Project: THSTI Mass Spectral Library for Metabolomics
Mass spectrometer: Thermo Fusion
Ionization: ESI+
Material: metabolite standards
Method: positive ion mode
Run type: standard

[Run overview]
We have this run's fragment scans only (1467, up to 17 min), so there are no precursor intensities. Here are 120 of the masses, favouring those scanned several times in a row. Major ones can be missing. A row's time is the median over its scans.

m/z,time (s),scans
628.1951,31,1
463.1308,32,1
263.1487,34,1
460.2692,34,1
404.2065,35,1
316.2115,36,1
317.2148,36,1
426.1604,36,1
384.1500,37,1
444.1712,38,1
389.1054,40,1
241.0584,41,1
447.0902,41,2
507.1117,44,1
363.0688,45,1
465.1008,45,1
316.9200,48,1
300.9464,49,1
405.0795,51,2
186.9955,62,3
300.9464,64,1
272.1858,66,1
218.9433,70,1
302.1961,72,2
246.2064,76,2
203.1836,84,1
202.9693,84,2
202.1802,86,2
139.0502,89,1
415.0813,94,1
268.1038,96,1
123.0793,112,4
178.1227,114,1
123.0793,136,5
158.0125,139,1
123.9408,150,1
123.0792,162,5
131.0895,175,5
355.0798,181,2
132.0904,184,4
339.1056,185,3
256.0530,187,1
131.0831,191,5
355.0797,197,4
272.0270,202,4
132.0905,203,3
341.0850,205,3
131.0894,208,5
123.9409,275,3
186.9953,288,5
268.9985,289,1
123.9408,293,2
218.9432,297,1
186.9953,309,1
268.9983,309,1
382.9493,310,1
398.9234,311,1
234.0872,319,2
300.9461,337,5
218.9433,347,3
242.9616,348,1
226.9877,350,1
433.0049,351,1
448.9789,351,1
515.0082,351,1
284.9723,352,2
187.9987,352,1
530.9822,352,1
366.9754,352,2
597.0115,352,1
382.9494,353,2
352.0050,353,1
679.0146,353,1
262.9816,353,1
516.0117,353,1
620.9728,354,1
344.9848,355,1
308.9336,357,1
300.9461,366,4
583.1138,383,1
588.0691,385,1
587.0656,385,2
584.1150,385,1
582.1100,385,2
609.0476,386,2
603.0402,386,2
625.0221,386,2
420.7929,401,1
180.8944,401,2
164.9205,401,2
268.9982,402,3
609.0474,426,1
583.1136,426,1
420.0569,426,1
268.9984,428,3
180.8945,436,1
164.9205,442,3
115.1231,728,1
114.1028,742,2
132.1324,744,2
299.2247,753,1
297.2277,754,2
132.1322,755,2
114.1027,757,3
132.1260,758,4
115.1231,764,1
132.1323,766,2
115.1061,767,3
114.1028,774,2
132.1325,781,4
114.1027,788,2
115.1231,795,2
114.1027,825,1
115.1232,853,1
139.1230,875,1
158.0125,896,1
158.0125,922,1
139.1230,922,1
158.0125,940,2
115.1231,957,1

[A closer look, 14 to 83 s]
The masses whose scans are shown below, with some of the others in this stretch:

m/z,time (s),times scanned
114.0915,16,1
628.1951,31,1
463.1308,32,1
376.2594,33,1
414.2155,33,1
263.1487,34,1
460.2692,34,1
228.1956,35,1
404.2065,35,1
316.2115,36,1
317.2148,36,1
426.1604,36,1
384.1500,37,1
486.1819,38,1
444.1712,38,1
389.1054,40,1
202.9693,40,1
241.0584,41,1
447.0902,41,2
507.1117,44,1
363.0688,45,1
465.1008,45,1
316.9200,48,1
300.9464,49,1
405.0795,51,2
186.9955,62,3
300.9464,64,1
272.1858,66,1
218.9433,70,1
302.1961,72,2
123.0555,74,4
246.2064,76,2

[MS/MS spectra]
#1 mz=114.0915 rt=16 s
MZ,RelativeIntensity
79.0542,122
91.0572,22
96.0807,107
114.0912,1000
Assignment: Likely formula C6H11NO ([M+H]+, ion C6H12NO+).
Annotated peaks:
  79.0542 C6H7+ (loss of H2O + NH3)
  96.0807 C6H10N+ (loss of H2O)
  114.0912 precursor
Ranked candidates for C6H11NO [M+H]+:
  1-amino-3-cycloprop-2-en-1-ylpropan-2-ol, NCC(O)CC1C=C1: 0.07
  6-aminobicyclo[3.1.0]hexan-2-ol, NC1C2CCC(O)C12: 0.05
  something else: 0.88

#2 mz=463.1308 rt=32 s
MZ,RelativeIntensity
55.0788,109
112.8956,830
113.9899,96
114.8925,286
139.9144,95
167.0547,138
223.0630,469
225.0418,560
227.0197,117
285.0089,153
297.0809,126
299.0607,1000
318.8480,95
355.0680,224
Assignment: Likely siloxane background ion.

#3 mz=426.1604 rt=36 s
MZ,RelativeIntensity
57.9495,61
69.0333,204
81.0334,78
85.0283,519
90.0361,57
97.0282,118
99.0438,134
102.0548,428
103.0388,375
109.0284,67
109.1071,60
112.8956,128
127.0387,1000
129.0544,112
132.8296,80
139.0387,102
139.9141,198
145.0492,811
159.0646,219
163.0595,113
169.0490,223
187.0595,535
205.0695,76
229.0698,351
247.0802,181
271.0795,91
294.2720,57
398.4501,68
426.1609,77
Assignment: Ion formula probably C16H28NO12+. Another ion of the same compound would help confirm this.
Annotated peaks:
  69.0333 C4H5O+
  81.0334 C5H5O+
  85.0283 C4H5O2+
  97.0282 C5H5O2+
  99.0438 C5H7O2+
  102.0548 C4H8NO2+
  103.0388 C4H7O3+
  109.0284 C6H5O2+
  127.0387 C6H7O3+
  129.0544 C6H9O3+
  139.0387 C7H7O3+
  145.0492 C6H9O4+
  159.0646 C7H11O4+
  163.0595 C6H11O5+
  169.0490 C8H9O4+
  187.0595 C8H11O5+
  229.0698 C10H13O6+
  426.1609 precursor

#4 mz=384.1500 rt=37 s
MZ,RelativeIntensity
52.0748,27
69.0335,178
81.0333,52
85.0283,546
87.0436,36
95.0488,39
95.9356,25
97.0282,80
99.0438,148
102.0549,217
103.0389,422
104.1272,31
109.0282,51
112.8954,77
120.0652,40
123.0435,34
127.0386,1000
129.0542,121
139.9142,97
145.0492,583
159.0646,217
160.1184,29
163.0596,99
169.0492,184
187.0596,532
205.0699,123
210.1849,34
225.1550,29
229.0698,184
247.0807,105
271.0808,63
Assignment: Composition C14H26NO11+; not identified further.
Annotated peaks:
  69.0335 C4H5O+
  81.0333 C5H5O+
  85.0283 C4H5O2+
  97.0282 C5H5O2+
  99.0438 C5H7O2+
  103.0389 C4H7O3+
  109.0282 C6H5O2+
  127.0386 C6H7O3+
  129.0542 C6H9O3+
  145.0492 C6H9O4+
  159.0646 C7H11O4+
  163.0596 C6H11O5+
  169.0492 C8H9O4+
  187.0596 C8H11O5+
  205.0699 C8H13O6+
  247.0807 C10H15O7+
  271.0808 C12H15O7+

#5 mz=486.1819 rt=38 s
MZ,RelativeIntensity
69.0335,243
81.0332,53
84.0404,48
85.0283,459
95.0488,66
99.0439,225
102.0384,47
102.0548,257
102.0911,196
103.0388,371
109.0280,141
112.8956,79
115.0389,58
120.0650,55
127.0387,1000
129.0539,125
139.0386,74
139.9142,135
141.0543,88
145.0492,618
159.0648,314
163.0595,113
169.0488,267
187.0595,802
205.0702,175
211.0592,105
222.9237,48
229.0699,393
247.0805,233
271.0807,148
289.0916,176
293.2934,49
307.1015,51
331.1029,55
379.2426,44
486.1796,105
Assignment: Composition C18H32NO14+; not identified further.
Annotated peaks:
  69.0335 C4H5O+
  81.0332 C5H5O+
  85.0283 C4H5O2+
  95.0488 C6H7O+
  99.0439 C5H7O2+
  103.0388 C4H7O3+
  109.0280 C6H5O2+
  115.0389 C5H7O3+
  127.0387 C6H7O3+
  129.0539 C6H9O3+
  139.0386 C7H7O3+
  141.0543 C7H9O3+
  145.0492 C6H9O4+
  159.0648 C7H11O4+
  163.0595 C6H11O5+
  169.0488 C8H9O4+
  187.0595 C8H11O5+
  205.0702 C8H13O6+
  229.0699 C10H13O6+
  247.0805 C10H15O7+
  289.0916 C12H17O8+
  307.1015 C12H19O9+
  486.1796 precursor

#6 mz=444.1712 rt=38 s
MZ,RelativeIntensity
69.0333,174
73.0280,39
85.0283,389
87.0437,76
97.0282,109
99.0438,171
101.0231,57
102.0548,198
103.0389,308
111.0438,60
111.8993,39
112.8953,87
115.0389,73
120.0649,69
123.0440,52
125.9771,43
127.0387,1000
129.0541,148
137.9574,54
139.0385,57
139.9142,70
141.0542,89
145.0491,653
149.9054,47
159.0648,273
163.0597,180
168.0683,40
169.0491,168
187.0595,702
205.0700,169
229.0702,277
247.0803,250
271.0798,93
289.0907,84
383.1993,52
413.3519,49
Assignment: Likely formula C16H26O13 ([M+NH4]+, ion C16H30NO13+).
Annotated peaks:
  69.0333 C4H5O+
  85.0283 C4H5O2+
  87.0437 C4H7O2+
  97.0282 C5H5O2+
  99.0438 C5H7O2+
  101.0231 C4H5O3+
  103.0389 C4H7O3+
  111.0438 C6H7O2+
  115.0389 C5H7O3+
  123.0440 C7H7O2+
  127.0387 C6H7O3+
  129.0541 C6H9O3+
  139.0385 C7H7O3+
  141.0542 C7H9O3+
  145.0491 C6H9O4+
  159.0648 C7H11O4+
  163.0597 C6H11O5+
  169.0491 C8H9O4+
  187.0595 C8H11O5+
  205.0700 C8H13O6+
  229.0702 C10H13O6+

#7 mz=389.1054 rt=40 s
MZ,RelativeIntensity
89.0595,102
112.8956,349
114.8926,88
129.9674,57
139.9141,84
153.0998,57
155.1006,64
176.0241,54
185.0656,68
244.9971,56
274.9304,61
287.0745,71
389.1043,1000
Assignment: Composition C14H22NaO11+; not identified further. Another ion of the same compound would help confirm this.

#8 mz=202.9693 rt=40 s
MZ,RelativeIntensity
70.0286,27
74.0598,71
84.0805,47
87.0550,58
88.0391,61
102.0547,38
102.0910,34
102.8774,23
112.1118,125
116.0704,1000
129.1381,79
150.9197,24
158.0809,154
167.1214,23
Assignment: No confident match or formula.

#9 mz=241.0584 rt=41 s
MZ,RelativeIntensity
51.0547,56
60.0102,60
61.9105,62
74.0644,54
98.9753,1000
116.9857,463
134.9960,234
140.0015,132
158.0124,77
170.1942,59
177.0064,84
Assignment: Ion formula probably C11H10N2NaO3+. Another ion of the same compound would help confirm this. Some main peaks are unassigned, so the spectrum may be mixed.

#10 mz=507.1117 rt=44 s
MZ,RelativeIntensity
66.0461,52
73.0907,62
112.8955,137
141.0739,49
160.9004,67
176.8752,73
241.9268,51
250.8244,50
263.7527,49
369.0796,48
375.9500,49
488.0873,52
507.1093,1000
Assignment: Likely inorganic or metal-containing ion.

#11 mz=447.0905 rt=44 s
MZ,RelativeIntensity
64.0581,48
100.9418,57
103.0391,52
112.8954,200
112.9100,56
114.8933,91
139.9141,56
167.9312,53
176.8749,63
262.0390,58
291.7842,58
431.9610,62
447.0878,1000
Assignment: Likely inorganic or metal-containing ion.

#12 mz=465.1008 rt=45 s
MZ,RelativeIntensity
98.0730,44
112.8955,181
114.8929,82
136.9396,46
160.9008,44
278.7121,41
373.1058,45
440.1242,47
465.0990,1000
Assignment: Ion formula probably C21H17F4N4O2S+.

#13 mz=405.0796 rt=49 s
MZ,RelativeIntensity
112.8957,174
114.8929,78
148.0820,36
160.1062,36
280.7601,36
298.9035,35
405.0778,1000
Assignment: Likely inorganic or metal-containing ion.

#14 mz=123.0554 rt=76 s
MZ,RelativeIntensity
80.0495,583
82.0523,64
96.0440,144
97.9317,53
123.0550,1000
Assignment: Likely formula C6H6N2O ([M+H]+, ion C6H7N2O+).
Annotated peaks:
  80.0495 C5H6N+ (loss of HNCO)
  96.0440 C5H6NO+ (loss of HCN)
  123.0550 precursor

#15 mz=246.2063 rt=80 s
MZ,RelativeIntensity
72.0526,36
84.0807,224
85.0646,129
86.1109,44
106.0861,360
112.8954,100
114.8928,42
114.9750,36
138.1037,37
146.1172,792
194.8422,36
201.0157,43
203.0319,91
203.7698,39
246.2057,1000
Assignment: Likely formula C13H27NO3 ([M+H]+, ion C13H28NO3+).
Annotated peaks:
  84.0807 C5H10N+
  85.0646 C5H9O+
  106.0861 C4H12NO2+
  146.1172 C7H16NO2+
  246.2057 precursor
Ranked candidates for C13H27NO3 [M+H]+:
  CC1(C)CC(O)CC(C)(C)N1CCOCCO (in silico): 0.17
  CC(C)(O)CON1C(C)(C)CC(O)CC1(C)C: 0.09
  something else: 0.74

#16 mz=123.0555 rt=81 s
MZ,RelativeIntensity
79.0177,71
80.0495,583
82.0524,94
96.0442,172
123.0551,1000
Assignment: Likely formula C6H6N2O ([M+H]+, ion C6H7N2O+).
Annotated peaks:
  79.0177 C5H3O+ (loss of CH4N2)
  80.0495 C5H6N+ (loss of HNCO)
  96.0442 C5H6NO+ (loss of HCN)
  123.0551 precursor

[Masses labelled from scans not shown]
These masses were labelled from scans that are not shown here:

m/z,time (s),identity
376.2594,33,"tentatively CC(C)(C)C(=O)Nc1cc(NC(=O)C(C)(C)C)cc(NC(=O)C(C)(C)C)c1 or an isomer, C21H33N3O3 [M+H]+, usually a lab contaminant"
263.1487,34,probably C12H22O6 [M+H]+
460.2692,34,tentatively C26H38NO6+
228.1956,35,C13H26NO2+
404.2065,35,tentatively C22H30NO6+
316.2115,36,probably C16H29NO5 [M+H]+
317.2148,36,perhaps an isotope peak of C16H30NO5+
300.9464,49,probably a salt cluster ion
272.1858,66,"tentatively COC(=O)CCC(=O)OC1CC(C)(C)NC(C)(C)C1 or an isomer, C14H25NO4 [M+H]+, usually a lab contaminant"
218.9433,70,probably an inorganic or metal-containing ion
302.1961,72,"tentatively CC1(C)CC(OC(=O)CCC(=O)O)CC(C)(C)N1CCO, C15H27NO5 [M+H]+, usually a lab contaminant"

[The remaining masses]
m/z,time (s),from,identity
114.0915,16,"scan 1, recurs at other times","probably C6H11NO [M+H]+ (perhaps background, or a peak's tail)"
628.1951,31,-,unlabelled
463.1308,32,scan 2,probably a siloxane background ion
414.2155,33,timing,"probably [M+K]+ of the molecule that gives 376.2594 (C21H33N3O3), usually a lab contaminant"
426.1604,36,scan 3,tentatively C16H28NO12+
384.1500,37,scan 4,C14H26NO11+
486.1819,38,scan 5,C18H32NO14+
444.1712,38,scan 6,probably C16H26O13 [M+NH4]+
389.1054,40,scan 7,probably C14H22NaO11+
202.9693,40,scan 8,unlabelled
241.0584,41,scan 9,tentatively C11H10N2NaO3+ (the spectrum may be mixed)
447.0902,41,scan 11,probably an inorganic or metal-containing ion
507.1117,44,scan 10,probably an inorganic or metal-containing ion
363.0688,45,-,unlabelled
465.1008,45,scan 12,tentatively C21H17F4N4O2S+
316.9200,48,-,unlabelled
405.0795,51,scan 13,probably an inorganic or metal-containing ion
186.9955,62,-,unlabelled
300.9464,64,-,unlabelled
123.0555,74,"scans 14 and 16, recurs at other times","probably C6H6N2O [M+H]+ (perhaps background, or a peak's tail)"
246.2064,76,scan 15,probably C13H27NO3 [M+H]+

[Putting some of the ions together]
- At 33 s, 2 masses probably come from one molecule, tentatively CC(C)(C)C(=O)Nc1cc(NC(=O)C(C)(C)C)cc(NC(=O)C(C)(C)C)c1 or an isomer (C21H33N3O3), usually a lab contaminant: 376.2594 [M+H]+ and 414.2155 [M+K]+.